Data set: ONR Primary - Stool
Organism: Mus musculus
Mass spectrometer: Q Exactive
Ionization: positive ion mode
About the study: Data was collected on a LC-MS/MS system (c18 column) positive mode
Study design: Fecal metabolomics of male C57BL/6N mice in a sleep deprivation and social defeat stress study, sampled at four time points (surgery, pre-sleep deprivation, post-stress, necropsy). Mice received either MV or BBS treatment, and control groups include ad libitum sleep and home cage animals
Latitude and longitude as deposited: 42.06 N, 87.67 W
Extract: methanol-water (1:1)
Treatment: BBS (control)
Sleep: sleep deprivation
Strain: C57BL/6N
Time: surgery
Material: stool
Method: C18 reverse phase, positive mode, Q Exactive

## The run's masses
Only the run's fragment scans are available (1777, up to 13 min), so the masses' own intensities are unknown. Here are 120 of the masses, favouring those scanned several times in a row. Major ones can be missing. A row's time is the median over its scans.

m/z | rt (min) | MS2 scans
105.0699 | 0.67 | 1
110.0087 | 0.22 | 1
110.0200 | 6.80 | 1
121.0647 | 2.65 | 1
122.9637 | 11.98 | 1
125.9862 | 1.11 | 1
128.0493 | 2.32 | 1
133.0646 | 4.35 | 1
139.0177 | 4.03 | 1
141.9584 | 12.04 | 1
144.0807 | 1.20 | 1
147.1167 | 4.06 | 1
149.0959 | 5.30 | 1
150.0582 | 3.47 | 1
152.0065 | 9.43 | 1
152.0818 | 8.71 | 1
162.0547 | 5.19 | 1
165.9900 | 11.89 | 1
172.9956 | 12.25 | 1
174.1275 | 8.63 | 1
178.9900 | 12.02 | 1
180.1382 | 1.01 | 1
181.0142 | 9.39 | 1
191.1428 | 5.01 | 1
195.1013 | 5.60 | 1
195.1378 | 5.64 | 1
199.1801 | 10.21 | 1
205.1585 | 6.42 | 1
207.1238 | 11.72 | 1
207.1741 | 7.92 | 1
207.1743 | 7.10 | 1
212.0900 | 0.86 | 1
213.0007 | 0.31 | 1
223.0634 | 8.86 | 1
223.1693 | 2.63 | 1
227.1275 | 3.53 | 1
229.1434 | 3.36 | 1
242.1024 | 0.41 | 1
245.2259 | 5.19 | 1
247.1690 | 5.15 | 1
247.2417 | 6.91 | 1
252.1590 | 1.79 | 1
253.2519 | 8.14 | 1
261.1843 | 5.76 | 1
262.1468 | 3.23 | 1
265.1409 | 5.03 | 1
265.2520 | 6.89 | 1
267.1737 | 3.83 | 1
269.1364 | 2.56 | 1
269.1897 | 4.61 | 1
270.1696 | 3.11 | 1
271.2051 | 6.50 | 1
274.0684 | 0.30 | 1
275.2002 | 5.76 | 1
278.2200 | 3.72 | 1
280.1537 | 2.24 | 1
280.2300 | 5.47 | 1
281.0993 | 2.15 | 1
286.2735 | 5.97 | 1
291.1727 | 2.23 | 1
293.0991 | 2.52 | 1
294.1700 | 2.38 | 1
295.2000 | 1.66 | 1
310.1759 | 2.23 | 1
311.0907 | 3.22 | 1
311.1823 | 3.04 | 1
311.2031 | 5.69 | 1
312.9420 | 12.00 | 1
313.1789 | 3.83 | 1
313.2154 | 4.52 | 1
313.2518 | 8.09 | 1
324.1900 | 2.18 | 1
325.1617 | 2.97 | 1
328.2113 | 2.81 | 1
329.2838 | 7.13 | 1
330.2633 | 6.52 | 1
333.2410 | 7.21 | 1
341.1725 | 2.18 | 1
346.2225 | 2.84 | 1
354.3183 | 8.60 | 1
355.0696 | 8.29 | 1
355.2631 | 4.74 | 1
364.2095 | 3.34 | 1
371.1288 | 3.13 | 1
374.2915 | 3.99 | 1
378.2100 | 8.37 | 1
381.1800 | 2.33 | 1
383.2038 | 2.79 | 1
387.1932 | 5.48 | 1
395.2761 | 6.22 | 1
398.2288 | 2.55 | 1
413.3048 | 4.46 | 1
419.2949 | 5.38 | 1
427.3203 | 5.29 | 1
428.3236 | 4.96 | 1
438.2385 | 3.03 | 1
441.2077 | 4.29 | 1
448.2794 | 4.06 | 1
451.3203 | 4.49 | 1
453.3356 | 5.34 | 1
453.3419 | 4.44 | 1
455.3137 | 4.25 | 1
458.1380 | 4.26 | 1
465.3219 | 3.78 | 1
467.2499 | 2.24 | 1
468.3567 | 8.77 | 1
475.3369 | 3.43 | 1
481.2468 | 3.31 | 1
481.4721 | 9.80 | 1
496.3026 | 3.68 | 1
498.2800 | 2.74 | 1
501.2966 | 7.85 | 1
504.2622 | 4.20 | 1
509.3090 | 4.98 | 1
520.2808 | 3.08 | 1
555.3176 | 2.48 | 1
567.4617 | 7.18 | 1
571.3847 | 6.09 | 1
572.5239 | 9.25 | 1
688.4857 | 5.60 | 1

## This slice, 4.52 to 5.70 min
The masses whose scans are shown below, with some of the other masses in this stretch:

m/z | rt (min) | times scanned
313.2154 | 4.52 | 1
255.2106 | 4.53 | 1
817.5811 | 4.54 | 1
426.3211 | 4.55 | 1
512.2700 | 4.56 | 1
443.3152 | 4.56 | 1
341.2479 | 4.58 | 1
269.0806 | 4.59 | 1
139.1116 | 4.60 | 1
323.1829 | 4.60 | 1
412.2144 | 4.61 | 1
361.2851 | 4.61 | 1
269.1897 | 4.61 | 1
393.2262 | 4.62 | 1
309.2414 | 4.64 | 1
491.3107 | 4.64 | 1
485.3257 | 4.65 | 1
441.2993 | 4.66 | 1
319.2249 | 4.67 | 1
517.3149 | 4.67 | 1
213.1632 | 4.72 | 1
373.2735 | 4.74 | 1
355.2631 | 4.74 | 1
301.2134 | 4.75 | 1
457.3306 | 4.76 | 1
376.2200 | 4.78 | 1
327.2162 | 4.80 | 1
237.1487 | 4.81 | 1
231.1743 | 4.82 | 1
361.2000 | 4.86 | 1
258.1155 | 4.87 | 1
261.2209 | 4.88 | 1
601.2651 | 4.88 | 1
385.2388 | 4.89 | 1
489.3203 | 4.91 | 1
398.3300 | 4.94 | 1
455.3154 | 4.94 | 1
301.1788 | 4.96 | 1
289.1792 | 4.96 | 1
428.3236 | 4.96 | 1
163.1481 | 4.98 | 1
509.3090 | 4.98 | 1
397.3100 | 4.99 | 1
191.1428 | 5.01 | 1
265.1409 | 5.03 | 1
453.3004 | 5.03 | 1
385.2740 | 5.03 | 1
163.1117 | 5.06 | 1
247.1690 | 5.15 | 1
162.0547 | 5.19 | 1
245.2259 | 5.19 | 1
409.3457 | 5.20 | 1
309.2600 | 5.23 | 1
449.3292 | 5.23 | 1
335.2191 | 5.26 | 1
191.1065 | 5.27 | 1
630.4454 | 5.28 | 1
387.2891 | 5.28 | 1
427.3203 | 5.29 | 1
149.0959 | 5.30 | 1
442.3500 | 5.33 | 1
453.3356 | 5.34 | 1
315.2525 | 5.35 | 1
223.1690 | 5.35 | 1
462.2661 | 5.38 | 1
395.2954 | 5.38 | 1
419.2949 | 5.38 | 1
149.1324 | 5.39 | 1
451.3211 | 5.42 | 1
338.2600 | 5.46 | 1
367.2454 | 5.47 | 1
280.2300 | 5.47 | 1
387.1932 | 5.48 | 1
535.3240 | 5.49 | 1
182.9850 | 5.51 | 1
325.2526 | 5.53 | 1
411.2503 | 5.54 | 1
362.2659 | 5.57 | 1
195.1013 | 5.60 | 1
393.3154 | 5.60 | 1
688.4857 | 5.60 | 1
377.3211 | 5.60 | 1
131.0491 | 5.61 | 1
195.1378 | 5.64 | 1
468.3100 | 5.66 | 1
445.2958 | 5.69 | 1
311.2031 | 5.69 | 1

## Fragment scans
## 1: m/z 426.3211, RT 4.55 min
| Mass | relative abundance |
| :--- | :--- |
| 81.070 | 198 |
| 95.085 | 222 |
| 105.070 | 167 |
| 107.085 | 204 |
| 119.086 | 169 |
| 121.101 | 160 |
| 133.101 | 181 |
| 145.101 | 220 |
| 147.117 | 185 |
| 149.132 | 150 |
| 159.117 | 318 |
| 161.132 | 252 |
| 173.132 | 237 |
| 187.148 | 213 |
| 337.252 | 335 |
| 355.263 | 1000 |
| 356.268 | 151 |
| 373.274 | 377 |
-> Likely Muricholic acid, CC(CCC(=O)O)C1CCC2C3C(O)C(O)C4CC(O)CCC4(C)C3CCC12C (C24H40O5, [M+NH4]+). Confidence 0.72.
Candidates for C24H40O5 [M+NH4]+, with the chance of each:
Muricholic acid, CC(CCC(=O)O)C1CCC2C3C(O)C(O)C4CC(O)CCC4(C)C3CCC12C, p=72%
CC(CCC(=O)O)C1CCC2C3C(O)CC4CC(O)CCC4(C)C3C(O)CC12C, p=5%
none of these, p=23%

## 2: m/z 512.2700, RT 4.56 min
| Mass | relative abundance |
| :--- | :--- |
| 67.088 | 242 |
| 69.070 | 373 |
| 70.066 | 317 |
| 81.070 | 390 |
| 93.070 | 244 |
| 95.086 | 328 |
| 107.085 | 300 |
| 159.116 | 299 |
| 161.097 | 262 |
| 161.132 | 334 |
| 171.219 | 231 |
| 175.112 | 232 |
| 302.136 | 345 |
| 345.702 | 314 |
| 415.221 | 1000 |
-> Tentative composition C26H39N3NaO6+. A better scan would help confirm this. Confidence 0.71.

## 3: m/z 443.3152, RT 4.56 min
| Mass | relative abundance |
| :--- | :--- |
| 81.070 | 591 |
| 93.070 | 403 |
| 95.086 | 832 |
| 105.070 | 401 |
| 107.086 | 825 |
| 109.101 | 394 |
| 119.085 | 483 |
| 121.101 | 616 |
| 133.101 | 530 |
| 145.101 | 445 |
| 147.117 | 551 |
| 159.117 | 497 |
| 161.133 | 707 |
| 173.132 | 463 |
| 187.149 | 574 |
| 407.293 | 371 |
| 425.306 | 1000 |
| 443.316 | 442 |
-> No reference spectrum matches. No formula scored well. Losses from the precursor: H2O to 425.306. By mass alone: 161.133 C12H17+, 121.101 C9H13+, 107.086 C8H11+, 95.086 C7H11+, 81.070 C6H9+.

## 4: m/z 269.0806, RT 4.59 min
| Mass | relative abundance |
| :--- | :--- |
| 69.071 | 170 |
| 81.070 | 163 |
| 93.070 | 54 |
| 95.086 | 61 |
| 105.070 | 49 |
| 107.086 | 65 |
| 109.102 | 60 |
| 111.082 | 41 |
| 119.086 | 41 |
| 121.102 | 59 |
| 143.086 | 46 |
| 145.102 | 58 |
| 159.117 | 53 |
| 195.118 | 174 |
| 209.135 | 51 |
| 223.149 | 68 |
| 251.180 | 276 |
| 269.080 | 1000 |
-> Tentative composition C16H13O4+.

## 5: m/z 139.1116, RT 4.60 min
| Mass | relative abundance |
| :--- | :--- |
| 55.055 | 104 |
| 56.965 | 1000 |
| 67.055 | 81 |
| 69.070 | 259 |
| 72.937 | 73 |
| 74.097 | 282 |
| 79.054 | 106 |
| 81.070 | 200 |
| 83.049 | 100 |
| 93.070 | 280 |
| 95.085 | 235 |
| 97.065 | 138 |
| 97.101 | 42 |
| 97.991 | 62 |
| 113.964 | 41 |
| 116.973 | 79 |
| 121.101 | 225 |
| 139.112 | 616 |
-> Peaks explained: 93.070 C7H9+, 69.070 C5H9+. Composition C9H15O+; not identified further. Confidence 1.00.
Candidates, with the chance of each:
Trans,cis-2,6-Nonadienal, CCC=CCCC=CC=O as [M+H]+, p=5%
4-Hydroxynonenal, CCCCCC(O)C=CC=O as [M+H-H2O]+, p=5%
2-prop-2-enylcyclohexan-1-one, C=CCC1CCCCC1=O as [M+H]+, p=3%
none of these, p=87%

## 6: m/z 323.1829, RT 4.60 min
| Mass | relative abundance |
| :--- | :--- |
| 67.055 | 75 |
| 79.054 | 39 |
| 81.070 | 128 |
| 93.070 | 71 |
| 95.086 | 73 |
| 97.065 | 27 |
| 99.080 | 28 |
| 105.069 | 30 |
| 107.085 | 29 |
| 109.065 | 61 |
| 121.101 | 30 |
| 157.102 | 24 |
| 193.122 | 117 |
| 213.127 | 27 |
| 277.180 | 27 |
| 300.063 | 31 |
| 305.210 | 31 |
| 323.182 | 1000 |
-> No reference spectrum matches. Formula candidates: C16H28NaO5+, score 0.13. By mass alone: 109.065 C7H9O+, 95.086 C7H11+, 93.070 C7H9+, 81.070 C6H9+, 67.055 C5H7+.

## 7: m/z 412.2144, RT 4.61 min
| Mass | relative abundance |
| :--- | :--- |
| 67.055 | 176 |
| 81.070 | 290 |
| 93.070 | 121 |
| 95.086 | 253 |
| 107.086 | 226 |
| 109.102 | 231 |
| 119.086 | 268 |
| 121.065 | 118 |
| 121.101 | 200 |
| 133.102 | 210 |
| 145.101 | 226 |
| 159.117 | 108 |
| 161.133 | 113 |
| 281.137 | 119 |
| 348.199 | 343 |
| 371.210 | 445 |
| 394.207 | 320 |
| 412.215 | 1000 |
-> Assigned product ions: 348.199 C20H30NO2S+, 119.086 C9H11+, 109.102 C8H13+, 107.086 C8H11+, 95.086 C7H11+, 81.070 C6H9+. Tentative composition C21H34NO5S+. Confidence 0.59.

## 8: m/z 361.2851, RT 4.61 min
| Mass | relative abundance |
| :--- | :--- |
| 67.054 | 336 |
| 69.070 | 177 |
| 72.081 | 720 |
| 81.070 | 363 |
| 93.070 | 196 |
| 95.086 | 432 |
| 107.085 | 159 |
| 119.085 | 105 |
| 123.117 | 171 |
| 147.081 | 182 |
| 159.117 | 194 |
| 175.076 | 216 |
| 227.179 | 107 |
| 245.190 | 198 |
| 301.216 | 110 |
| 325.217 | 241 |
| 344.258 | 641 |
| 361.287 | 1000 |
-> Peaks explained: 344.258 C22H34NO2+, 95.086 C7H11+, 72.081 C4H10N+. Tentative composition C22H37N2O2+. Confidence 0.52.

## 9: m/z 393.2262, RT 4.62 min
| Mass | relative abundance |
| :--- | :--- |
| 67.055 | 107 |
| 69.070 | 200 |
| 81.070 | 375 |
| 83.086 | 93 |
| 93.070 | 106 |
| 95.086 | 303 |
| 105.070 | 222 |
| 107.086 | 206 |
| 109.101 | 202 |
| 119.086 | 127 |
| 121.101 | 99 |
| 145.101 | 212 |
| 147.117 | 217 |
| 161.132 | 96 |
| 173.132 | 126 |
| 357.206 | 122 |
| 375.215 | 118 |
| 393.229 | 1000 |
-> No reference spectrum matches. No formula scored well. Losses from the precursor: H2O to 375.215, 2 H2O to 357.206. By mass alone: 147.117 C11H15+, 145.101 C11H13+, 105.070 C8H9+, 95.086 C7H11+, 81.070 C6H9+.

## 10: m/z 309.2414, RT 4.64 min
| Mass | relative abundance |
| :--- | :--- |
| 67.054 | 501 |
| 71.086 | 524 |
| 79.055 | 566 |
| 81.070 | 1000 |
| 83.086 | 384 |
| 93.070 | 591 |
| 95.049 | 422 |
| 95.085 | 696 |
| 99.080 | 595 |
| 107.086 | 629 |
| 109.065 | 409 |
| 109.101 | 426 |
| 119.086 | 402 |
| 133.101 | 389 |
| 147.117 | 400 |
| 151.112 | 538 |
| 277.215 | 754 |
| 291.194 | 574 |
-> Assigned ions: 277.215 C18H29O2+, 95.085 C7H11+, 81.070 C6H9+. Likely the lipid FA 18:3;O methyl ester (C19H32O3, [M+H]+). Confidence 0.72.

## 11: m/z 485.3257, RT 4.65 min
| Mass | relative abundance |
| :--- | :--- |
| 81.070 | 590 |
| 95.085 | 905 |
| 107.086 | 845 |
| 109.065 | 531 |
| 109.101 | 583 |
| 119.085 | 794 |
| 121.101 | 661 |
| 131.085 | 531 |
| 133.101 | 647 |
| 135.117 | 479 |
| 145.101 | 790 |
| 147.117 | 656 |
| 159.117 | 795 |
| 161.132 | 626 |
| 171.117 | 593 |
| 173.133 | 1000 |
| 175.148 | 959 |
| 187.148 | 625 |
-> Fragments: 175.148 C13H19+, 173.133 C13H17+, 107.086 C8H11+, 95.085 C7H11+. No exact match. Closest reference: enoxolone, CC1(C(=O)O)CCC2(C)CCC3(C)C(=CC(=O)C4C5(C)CCC(O)C(C)(C)C5CCC43C)C2C1 ([M+H-H2O]+ 453.3363), shifted by +31.9898 (+O2). Ion formula C30H45O5+. Probably two more oxygens; the site is not known. Treat the relationship as a lead only.

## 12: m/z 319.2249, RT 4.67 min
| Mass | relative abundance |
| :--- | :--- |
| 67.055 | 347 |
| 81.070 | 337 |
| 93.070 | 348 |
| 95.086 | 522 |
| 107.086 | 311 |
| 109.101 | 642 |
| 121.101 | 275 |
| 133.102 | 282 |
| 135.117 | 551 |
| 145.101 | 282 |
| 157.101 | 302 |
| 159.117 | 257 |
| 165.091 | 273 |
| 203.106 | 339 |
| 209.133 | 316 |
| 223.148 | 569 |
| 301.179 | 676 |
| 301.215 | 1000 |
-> Tentative composition C20H31O3+. A better scan would help confirm this. Confidence 0.87.

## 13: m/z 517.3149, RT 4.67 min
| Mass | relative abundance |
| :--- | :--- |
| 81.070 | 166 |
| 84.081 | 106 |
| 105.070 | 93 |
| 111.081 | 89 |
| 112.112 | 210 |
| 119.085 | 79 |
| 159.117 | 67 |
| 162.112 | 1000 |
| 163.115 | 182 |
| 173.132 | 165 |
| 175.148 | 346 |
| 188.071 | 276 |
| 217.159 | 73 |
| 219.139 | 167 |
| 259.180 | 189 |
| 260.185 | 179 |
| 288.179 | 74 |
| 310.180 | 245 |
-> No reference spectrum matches. No formula scored well. By mass alone: 173.132 C13H17+, 162.112 C7H16NO3+, 112.112 C7H14N+, 84.081 C5H10N+, 81.070 C6H9+.

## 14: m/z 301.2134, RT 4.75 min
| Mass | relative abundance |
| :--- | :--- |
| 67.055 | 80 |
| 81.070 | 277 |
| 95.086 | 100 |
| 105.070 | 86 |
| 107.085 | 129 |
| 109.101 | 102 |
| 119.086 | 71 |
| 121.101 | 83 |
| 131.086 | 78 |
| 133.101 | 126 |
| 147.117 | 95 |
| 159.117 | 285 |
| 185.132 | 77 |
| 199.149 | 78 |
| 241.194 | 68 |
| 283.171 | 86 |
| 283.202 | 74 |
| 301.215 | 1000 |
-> Fragment formulas: 159.117 C12H15+, 133.101 C10H13+, 107.085 C8H11+, 81.070 C6H9+. Tentative composition C18H30NaO2+. Confidence 0.55.
Candidates for C18H30O2 [M+Na]+, with the chance of each:
CC12CCC3C(CCC4C(C)(C)CCCC43C)(CO1)O2, p=6%
CC(=O)C=CC1C(C)(O)CCC2C(C)(C)CCCC21C, p=4%
none of these, p=90%

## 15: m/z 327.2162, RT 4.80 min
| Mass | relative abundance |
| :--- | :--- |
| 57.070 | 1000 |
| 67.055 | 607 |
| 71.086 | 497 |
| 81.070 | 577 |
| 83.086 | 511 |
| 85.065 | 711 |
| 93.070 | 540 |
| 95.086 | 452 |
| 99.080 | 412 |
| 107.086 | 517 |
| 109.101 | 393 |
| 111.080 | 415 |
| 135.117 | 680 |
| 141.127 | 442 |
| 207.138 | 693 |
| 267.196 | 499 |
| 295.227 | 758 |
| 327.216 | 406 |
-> Assigned product ions: 85.065 C5H9O+, 57.070 C4H9+. Composition C18H31O5+; not identified further. Confidence 0.94.

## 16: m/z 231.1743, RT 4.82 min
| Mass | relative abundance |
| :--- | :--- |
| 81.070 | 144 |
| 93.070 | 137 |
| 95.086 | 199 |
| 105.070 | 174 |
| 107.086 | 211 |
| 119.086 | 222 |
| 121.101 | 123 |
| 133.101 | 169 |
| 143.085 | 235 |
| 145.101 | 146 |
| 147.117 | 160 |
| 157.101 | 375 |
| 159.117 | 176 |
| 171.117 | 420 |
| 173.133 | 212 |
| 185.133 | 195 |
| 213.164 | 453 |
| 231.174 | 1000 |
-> Assigned product ions: 213.164 C16H21+, 173.133 C13H17+, 171.117 C13H15+, 157.101 C12H13+, 143.085 C11H11+, 119.086 C9H11+. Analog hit: 1-methyl-4-(6-methylhept-5-en-2-yl)-2,3-dioxabicyclo[2.2.2]oct-5-ene | CC(C)=CCCC(C)C12C=CC(C)(CC1)OO2 | [M+H-H2O]+ | delta +12.0000 | +C. Ion formula C16H23O+. Treat the relationship as a lead only.

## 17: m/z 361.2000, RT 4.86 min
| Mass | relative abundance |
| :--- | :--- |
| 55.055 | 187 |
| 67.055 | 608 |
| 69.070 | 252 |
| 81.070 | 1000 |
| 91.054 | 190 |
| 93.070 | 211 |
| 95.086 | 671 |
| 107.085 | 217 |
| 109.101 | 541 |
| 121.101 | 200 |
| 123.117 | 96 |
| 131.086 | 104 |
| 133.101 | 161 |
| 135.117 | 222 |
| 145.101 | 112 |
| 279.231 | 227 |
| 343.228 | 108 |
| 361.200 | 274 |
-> Fragments: 109.101 C8H13+, 95.086 C7H11+, 81.070 C6H9+, 67.055 C5H7+. Level 4: C21H29O5+.

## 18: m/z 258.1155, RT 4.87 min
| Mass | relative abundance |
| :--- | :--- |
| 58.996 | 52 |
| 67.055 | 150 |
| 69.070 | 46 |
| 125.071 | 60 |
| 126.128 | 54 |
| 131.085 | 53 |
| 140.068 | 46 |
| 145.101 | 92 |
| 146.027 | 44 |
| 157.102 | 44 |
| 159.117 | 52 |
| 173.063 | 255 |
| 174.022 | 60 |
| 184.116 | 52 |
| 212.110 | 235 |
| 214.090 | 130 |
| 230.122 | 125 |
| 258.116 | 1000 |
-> Assigned ions: 212.110 C11H18NOS+, 173.063 C8H13O2S+, 67.055 C5H7+. Composition C12H20NO3S+; not identified further. Confidence 0.99.

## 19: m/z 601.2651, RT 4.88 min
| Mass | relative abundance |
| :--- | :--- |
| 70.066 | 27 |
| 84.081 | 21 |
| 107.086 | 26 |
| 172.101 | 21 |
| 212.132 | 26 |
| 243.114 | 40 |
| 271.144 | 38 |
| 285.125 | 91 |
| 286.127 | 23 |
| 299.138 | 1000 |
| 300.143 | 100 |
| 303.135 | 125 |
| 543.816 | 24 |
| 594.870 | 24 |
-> Fragment formulas: 303.135 C16H19N2O4+, 299.138 C17H19N2O3+. Composition C33H37N4O7+; not identified further. Confidence 0.95. Likely class: Tetrapyrroles and derivatives.

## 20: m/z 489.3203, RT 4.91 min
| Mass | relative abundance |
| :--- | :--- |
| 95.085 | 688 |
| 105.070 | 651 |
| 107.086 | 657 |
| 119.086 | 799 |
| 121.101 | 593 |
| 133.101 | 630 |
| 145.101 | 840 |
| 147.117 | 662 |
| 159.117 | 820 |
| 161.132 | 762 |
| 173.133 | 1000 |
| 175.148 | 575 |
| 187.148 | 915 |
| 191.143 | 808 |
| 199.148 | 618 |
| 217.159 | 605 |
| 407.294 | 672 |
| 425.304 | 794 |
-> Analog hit: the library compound | CC1CCC2(C(=O)O)CCC3(C)C(=CCC4C5(C)C(O)C(O)C(O)C(C)(C)C5CCC43C)C2C1(C)O | [M+H]+ | delta -16.0313 | -CH4. Formula C29H44O6, [M+H]+. The link is tentative.

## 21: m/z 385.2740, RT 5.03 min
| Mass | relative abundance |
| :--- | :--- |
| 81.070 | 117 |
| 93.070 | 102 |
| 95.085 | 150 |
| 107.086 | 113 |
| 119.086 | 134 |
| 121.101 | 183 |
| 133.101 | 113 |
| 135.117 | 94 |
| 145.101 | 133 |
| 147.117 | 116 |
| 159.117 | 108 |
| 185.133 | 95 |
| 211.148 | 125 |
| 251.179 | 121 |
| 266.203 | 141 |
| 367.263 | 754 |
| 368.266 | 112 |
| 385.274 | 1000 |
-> Fragment formulas: 367.263 C25H35O2+, 121.101 C9H13+, 119.086 C9H11+, 95.085 C7H11+. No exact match. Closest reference: Muricholic acid, CC(CCC(=O)O)C1CCC2C3C(O)C(O)C4CC(O)CCC4(C)C3CCC12C ([M+H-2H2O]+ 373.2737), shifted by +12.0000 (+C). Ion formula C25H37O3+. The scaffold is a hypothesis.

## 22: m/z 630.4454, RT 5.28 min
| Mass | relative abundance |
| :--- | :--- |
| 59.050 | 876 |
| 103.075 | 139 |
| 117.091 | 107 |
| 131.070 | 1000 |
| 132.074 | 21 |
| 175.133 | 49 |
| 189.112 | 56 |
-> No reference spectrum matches. Formula candidates: C32H66NNaO7P+, score 0.62. Top candidate: [M+Na]+ of C32H66NO7P. If C32H66NNaO7P+: assigned product ions: 189.112 C9H17O4+, 175.133 C9H19O3+, 131.070 C6H11O3+, 117.091 C6H13O2+, 103.075 C5H11O2+, 59.050 C3H7O+.

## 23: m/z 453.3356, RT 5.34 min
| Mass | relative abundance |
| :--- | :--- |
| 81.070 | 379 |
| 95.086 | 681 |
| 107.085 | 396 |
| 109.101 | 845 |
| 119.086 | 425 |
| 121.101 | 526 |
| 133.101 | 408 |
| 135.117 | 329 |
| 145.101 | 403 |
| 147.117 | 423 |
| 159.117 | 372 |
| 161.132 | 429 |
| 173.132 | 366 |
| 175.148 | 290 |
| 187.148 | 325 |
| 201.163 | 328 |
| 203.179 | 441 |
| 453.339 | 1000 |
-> Fragments: 203.179 C15H23+, 161.132 C12H17+, 121.101 C9H13+, 119.086 C9H11+, 109.101 C8H13+, 95.086 C7H11+. Composition C30H45O3+; not identified further. Confidence 1.00. Likely class: Prenol lipids.

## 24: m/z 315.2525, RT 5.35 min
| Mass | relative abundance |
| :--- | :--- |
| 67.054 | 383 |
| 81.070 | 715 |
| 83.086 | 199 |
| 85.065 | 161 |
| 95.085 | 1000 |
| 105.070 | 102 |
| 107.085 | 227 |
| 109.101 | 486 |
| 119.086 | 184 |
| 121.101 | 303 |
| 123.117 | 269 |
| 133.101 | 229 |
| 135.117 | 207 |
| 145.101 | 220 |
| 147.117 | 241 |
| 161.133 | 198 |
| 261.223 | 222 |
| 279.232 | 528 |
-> Assigned product ions: 279.232 C18H31O2+, 121.101 C9H13+, 109.101 C8H13+, 95.085 C7H11+, 81.070 C6H9+, 67.054 C5H7+. Likely formula C18H34O4 ([M+H]+, ion C18H35O4+). Confidence 0.80.
Candidates for C18H34O4 [M+H]+, with the chance of each:
18-hydroxy-(9,10)-epoxy-octadecanoate, O=C(O)CCCCCCCC1OC1CCCCCCCCO, p=10%
none of these, p=90%

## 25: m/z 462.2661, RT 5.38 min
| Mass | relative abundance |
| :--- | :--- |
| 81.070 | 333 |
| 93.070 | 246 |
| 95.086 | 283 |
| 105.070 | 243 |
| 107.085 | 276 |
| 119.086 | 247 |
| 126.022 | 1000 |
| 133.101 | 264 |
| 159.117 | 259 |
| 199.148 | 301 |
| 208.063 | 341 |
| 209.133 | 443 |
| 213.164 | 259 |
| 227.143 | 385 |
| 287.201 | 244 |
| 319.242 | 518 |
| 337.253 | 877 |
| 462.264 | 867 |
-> Fragment formulas: 337.253 C24H33O+, 319.242 C24H31+, 227.143 C16H19O+, 209.133 C16H17+, 208.063 C7H14NO4S+, 126.022 C2H8NO3S+. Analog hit: (((7a,12b)-7,12-dihydroxy-24-oxocholan-24-yl)amino)ethanesulfonic acid | CC(CCC(=O)NCCS(=O)(=O)O)C1CCC2C3C(O)CC4CCCCC4(C)C3CC(O)C12C | [M+H-2H2O]+ | delta -2.0157 | -H2. Ion formula C26H40NO4S+. The scaffold is a hypothesis.

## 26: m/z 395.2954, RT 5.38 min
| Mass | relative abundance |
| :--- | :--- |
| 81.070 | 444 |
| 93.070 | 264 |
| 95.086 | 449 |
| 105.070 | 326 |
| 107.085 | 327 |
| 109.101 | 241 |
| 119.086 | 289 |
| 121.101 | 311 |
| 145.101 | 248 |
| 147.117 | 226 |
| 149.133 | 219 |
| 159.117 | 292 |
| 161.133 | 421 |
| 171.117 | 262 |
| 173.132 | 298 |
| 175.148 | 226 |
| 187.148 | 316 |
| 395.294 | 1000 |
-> Assigned product ions: 161.133 C12H17+, 107.085 C8H11+, 95.086 C7H11+, 81.070 C6H9+. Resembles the [M+H-H2O]+ spectrum of enoxolone (CC1(C(=O)O)CCC2(C)CCC3(C)C(=CC(=O)C4C5(C)CCC(O)C(C)(C)C5CCC43C)C2C1, m/z 453.3363); the precursor differs by -C3H6O. That gives C27H39O2+. The link is tentative.

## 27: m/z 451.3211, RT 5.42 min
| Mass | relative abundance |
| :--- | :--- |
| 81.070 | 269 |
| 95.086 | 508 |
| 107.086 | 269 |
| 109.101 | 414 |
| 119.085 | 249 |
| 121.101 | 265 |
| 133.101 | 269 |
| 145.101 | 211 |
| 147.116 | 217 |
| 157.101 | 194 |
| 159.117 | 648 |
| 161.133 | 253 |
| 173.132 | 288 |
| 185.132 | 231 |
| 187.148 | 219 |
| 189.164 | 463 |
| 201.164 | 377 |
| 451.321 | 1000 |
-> Composition C30H43O3+; not identified further. Confidence 1.00.

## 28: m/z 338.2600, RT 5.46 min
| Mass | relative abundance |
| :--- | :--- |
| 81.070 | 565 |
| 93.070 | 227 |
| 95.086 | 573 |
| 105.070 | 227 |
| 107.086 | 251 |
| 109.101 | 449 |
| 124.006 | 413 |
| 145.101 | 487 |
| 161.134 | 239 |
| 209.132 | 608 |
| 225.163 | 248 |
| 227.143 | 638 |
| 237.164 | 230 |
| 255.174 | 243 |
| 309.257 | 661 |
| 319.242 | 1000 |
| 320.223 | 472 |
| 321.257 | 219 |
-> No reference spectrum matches. No formula scored well. By mass alone: 145.101 C11H13+, 109.101 C8H13+, 107.086 C8H11+, 95.086 C7H11+, 81.070 C6H9+.

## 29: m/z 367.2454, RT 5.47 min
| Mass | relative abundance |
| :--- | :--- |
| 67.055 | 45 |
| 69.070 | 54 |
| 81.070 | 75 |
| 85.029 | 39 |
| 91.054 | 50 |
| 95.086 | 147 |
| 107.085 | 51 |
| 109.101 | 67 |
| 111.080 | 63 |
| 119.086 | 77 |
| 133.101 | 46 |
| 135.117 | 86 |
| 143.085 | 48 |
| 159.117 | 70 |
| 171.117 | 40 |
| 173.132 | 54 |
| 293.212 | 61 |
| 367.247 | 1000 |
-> Composition C19H36NaO5+; not identified further. Another ion of the same compound would help confirm this. Confidence 0.90.

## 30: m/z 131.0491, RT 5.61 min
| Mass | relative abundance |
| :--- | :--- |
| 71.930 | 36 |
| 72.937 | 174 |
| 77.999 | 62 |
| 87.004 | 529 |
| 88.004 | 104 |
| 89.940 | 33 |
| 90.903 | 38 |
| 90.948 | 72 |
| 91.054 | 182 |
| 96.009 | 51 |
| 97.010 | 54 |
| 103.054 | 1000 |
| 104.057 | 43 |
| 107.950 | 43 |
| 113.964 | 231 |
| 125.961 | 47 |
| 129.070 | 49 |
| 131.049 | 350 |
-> Composition C9H7O+; not identified further. Confidence 0.92.
Candidates, with the chance of each:
Cinnamic acid, O=C(O)C=Cc1ccccc1 as [M+H-H2O]+, p=22%
Indenone, O=C1C=Cc2ccccc21 as [M+H]+, p=4%
none of these, p=74%

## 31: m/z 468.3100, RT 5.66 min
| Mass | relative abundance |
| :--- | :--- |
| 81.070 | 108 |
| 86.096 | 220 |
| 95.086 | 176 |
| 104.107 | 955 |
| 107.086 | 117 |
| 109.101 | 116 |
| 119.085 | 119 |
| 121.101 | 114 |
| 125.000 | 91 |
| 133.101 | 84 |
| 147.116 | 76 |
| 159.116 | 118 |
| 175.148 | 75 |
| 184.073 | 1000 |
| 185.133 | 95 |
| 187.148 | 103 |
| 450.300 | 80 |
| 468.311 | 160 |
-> Composition C22H47NO7P+; not identified further. Confidence 1.00.

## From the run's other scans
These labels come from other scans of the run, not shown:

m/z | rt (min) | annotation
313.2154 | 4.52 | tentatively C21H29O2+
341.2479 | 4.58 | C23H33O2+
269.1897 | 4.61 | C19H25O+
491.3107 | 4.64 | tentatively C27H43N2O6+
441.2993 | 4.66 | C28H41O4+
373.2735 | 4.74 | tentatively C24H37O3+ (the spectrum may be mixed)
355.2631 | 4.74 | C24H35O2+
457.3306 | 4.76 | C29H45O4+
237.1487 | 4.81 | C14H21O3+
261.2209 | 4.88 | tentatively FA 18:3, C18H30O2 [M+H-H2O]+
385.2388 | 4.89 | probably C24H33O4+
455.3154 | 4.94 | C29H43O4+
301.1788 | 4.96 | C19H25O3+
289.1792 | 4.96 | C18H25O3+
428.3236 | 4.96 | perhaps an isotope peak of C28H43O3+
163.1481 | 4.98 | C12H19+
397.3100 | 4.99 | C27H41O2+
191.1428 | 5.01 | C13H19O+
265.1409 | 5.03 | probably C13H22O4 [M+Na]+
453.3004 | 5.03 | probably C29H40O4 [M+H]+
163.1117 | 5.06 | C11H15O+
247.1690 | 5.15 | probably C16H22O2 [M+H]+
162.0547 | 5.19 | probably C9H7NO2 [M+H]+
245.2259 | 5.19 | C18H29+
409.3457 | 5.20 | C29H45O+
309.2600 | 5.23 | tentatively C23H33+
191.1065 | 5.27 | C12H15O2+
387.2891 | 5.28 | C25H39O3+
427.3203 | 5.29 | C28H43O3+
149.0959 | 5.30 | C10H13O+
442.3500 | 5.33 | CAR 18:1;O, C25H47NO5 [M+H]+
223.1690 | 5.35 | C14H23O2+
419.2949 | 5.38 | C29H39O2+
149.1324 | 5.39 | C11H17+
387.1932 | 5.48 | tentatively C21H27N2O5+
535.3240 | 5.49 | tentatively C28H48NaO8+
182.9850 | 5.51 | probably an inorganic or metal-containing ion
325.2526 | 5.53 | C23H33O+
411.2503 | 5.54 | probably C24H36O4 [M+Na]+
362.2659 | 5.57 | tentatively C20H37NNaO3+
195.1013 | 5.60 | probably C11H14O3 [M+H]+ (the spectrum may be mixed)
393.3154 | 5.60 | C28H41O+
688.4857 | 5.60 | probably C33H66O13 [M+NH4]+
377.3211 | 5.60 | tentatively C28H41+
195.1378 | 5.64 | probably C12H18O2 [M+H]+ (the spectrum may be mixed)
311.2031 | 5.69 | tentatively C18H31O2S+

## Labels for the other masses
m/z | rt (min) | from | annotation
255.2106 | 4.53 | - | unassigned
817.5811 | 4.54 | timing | probably [2M+H]+ of the molecule that gives 426.3211 (likely Muricholic acid)
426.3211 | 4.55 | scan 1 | likely Muricholic acid, C24H40O5 [M+NH4]+
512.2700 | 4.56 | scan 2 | tentatively C26H39N3NaO6+
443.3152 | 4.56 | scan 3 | unassigned
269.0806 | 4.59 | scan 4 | tentatively C16H13O4+
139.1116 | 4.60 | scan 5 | C9H15O+
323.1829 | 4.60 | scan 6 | unassigned
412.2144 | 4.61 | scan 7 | tentatively C21H34NO5S+
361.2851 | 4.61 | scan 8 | tentatively C22H37N2O2+
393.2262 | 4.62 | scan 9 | unassigned
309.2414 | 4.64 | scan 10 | likely FA 18:3;O methyl ester, C19H32O3 [M+H]+
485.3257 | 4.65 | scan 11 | C30H45O5+
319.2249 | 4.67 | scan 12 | tentatively C20H31O3+
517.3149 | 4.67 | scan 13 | unassigned
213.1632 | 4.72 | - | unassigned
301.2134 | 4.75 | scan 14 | tentatively C18H30NaO2+
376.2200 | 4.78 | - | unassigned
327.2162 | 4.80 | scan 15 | C18H31O5+
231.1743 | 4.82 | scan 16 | C16H23O+
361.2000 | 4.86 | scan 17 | C21H29O5+
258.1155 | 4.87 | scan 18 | C12H20NO3S+
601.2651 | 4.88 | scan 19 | C33H37N4O7+
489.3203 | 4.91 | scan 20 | probably C29H44O6 [M+H]+
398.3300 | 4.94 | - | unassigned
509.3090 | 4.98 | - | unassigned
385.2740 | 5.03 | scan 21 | C25H37O3+
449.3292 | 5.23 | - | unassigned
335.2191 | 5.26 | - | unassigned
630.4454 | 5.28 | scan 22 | unassigned
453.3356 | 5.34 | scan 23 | C30H45O3+
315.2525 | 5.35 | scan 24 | probably C18H34O4 [M+H]+
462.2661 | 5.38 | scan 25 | C26H40NO4S+
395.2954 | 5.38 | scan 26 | C27H39O2+
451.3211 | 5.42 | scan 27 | C30H43O3+
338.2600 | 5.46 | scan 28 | unassigned
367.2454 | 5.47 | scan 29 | probably C19H36NaO5+
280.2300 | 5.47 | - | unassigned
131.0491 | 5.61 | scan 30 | C9H7O+
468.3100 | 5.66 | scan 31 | C22H47NO7P+
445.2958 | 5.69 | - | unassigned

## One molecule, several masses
- At 4.55 min, 2 masses probably come from one molecule, likely Muricholic acid (C24H40O5): 426.3211 [M+NH4]+ and 817.5811 [2M+H]+.